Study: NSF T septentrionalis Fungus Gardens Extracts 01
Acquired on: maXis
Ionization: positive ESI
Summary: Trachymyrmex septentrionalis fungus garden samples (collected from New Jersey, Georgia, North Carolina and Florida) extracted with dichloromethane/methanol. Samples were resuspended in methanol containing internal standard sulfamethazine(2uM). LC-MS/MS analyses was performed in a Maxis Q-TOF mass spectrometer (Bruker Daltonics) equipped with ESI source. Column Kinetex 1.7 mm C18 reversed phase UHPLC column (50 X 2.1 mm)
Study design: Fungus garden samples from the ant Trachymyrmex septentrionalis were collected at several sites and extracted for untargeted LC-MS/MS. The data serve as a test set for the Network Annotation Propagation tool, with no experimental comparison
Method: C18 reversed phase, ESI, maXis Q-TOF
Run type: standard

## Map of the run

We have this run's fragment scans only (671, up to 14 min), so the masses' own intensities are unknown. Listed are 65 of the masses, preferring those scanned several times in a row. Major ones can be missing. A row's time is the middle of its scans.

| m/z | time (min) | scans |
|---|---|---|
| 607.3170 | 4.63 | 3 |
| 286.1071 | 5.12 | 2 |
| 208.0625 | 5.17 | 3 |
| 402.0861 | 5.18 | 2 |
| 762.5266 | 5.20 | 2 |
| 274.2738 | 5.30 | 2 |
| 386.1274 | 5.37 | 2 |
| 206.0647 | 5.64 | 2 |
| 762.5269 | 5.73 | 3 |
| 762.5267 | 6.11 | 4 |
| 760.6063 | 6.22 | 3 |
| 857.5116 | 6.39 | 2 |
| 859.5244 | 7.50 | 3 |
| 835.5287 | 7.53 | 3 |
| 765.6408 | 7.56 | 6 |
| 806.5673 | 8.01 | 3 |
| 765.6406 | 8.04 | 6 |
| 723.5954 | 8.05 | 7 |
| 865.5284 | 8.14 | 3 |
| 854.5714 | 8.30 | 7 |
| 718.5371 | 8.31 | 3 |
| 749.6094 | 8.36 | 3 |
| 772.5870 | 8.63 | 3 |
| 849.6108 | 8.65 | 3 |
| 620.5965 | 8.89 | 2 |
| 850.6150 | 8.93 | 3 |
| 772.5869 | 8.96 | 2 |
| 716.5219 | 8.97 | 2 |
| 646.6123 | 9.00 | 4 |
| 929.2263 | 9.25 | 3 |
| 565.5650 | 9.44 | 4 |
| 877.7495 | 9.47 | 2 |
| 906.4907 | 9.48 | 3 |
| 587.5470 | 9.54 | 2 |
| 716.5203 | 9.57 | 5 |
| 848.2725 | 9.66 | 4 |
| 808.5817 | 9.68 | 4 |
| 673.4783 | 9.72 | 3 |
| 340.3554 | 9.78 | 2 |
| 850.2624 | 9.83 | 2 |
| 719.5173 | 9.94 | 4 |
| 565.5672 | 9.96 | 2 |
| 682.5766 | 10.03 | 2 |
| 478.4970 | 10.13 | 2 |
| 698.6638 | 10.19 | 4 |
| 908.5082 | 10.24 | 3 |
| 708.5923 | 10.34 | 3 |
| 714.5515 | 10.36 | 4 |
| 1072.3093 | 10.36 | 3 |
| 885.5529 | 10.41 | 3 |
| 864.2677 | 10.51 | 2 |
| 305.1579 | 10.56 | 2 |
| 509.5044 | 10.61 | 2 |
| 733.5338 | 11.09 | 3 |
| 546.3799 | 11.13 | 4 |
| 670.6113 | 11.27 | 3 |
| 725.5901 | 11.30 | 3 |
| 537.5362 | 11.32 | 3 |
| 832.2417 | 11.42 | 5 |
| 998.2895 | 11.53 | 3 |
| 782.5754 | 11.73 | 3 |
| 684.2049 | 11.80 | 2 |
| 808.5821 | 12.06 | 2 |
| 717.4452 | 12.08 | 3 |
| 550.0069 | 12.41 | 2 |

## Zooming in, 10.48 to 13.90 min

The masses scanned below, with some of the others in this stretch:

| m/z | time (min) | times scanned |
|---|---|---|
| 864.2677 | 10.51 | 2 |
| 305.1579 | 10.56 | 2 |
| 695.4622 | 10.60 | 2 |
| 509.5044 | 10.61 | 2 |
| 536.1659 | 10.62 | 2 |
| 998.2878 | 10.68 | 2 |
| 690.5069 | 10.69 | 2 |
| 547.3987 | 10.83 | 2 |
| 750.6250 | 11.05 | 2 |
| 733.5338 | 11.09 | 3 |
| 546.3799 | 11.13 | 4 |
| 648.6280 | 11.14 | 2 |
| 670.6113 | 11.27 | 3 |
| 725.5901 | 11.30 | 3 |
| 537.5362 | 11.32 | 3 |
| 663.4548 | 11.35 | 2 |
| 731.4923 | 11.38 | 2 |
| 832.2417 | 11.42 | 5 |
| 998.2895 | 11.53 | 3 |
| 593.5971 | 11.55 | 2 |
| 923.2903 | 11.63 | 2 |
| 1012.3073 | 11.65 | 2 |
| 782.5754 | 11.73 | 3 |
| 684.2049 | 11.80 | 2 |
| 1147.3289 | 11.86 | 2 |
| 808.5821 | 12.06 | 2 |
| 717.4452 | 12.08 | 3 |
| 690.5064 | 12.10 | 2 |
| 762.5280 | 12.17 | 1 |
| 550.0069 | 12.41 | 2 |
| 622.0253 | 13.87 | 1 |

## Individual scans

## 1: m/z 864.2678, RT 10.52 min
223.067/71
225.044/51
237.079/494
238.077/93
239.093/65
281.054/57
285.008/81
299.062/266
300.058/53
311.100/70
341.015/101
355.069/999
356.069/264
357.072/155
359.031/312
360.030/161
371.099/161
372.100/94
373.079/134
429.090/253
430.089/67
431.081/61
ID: Reads as siloxane background ion.

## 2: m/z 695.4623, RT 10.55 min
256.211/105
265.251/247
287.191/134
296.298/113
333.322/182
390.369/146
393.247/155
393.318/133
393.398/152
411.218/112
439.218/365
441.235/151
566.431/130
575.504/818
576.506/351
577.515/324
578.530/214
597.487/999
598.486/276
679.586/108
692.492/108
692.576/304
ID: Assigned product ions: 597.487 C37H66NaO4+, 265.251 C16H34NaO+. Likely formula C37H69O8P ([M+Na]+, ion C37H69NaO8P+).

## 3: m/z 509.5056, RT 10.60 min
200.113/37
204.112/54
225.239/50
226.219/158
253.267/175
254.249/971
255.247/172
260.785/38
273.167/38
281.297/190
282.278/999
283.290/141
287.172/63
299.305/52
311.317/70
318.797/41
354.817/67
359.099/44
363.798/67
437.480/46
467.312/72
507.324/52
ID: Tentative composition C32H65N2O2+. This scan alone may not settle the call.

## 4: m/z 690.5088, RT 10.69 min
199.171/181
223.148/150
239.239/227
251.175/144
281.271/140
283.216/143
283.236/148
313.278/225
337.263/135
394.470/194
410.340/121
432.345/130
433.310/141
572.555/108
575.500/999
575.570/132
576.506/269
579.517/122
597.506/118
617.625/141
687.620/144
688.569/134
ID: Tentative composition C37H73NO8P+. This scan alone may not settle the call.

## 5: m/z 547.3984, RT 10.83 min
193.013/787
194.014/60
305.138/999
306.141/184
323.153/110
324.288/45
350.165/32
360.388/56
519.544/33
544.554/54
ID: Fragment formulas: 305.138 C17H21O5+, 193.013 C9H5O5+. Likely formula C33H54O6 ([M+H]+, ion C33H55O6+). Class: Benzene and substituted derivatives.
Ranked candidates for C33H54O6 [M+H]+: Tris(2-ethylhexyl)trimellitate, CCCCC(CC)COC(=O)c1ccc(C(=O)OCC(CC)CCCC)c(C(=O)OCC(CC)CCCC)c1, p=0.27; trioctyl benzene-1,2,4-tricarboxylate, CCCCCCCCOC(=O)c1ccc(C(=O)OCCCCCCCC)c(C(=O)OCCCCCCCC)c1, p=0.19; tris(6-methylheptyl) benzene-1,2,4-tricarboxylate, CC(C)CCCCCOC(=O)c1ccc(C(=O)OCCCCCC(C)C)c(C(=O)OCCCCCC(C)C)c1, p=0.05; trioctan-2-yl benzene-1,2,4-tricarboxylate, CCCCCCC(C)OC(=O)c1ccc(C(=O)OC(C)CCCCCC)c(C(=O)OC(C)CCCCCC)c1, p=0.04; none of these, p=0.45

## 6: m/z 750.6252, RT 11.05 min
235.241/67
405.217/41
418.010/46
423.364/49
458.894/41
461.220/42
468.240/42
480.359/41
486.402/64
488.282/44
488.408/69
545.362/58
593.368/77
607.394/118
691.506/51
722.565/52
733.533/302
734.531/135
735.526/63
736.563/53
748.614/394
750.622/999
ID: Tentative composition C45H84NO7+. This scan alone may not settle the call.

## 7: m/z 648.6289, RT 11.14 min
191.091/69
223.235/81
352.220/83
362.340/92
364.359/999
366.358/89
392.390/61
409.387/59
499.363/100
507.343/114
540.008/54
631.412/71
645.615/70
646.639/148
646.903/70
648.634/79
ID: Tentative composition C42H82NO3+. This scan alone may not settle the call.

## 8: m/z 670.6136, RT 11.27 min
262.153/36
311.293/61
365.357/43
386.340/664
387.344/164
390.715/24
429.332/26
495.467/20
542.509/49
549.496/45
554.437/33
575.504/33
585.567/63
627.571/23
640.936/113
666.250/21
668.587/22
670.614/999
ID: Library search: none. Formula candidates: C44H80NO3+, score 0.32.

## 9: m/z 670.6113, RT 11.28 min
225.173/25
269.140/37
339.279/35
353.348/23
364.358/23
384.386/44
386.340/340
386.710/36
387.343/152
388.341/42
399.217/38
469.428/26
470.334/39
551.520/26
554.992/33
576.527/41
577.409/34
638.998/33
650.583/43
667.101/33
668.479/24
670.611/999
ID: Tentative composition C42H81NNaO3+. Another ion of the same compound would help confirm this.

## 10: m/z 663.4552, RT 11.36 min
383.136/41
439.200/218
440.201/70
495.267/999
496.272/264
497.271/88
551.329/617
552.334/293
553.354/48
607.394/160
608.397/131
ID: Assigned product ions: 551.329 C34H48O4P+, 495.267 C30H40O4P+. Neutral formula C42H63O4P ([M+H]+); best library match Tris(2,4-di-tert-butylphenyl)phosphate, SMILES c1cc(C(C)(C)C)cc(C(C)(C)C)c1OP(=O)(Oc1ccc(C(C)(C)C)cc1C(C)(C)C)Oc1ccc(C(C)(C)C)cc1C(C)(C)C. (Organic phosphoric acids and derivatives)

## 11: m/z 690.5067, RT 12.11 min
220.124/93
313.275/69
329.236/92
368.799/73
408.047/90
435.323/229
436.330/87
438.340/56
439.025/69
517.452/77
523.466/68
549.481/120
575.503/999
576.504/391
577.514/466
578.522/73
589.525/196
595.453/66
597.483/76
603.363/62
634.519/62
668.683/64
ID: Assigned ions: 634.519 C35H73NO6P+, 597.483 C32H70O7P+, 435.323 C23H48O5P+, 313.275 C19H37O3+. The ion is C37H73NO8P+. Class: Glycerophospholipids.

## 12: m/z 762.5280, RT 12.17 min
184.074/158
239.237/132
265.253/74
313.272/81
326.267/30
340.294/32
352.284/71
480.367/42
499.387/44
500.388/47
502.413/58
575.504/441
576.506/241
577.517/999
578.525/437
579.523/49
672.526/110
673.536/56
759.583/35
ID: Fragment formulas: 578.525 C33H73NO4P+, 577.517 C37H69O4+, 575.504 C37H67O4+, 352.284 C21H38NO3+, 265.253 C18H33O+, 239.237 C16H31O+. Lipid: PS 34:1 (C40H76NO10P, [M+H]+).

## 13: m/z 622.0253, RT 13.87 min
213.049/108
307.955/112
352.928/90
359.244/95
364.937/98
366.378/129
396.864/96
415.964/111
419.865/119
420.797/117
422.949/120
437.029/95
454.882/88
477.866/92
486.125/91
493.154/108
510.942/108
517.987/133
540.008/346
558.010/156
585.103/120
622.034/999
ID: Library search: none. No formula scored well. Mass differences fit CH2O2 + H2O to 558.010.

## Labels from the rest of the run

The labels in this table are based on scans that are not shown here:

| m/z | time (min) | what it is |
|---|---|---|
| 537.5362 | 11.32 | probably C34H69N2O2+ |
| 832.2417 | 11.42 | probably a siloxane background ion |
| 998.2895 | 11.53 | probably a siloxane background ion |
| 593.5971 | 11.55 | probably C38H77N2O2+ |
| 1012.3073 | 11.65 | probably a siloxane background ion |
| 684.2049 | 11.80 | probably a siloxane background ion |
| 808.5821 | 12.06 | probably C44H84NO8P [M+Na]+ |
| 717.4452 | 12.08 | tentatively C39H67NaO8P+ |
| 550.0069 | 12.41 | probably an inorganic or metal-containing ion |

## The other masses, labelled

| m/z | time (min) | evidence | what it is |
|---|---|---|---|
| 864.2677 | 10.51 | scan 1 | probably a siloxane background ion |
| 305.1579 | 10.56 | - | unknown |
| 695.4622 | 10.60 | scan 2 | probably C37H69O8P [M+Na]+ |
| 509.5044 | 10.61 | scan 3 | tentatively C32H65N2O2+ |
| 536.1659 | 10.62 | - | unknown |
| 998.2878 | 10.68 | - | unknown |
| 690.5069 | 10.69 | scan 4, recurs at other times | tentatively C37H73NO8P+ (perhaps background, or a peak's tail) |
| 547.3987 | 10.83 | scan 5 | probably C33H54O6 [M+H]+ |
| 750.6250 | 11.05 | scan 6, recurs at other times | tentatively C45H84NO7+ (perhaps background, or a peak's tail) |
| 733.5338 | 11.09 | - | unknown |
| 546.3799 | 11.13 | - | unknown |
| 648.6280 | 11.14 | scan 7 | tentatively C42H82NO3+ |
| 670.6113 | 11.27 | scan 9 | tentatively C42H81NNaO3+ |
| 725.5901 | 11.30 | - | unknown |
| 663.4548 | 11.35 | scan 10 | putatively Tris(2,4-di-tert-butylphenyl)phosphate, C42H63O4P [M+H]+, usually a lab contaminant |
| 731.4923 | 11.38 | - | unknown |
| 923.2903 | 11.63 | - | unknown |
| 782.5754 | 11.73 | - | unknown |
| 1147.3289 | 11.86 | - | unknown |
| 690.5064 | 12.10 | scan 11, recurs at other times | C37H73NO8P+ (perhaps background, or a peak's tail) |
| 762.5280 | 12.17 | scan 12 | PS 34:1, C40H76NO10P [M+H]+ |
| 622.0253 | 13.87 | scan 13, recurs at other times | unknown (perhaps background, or a peak's tail) |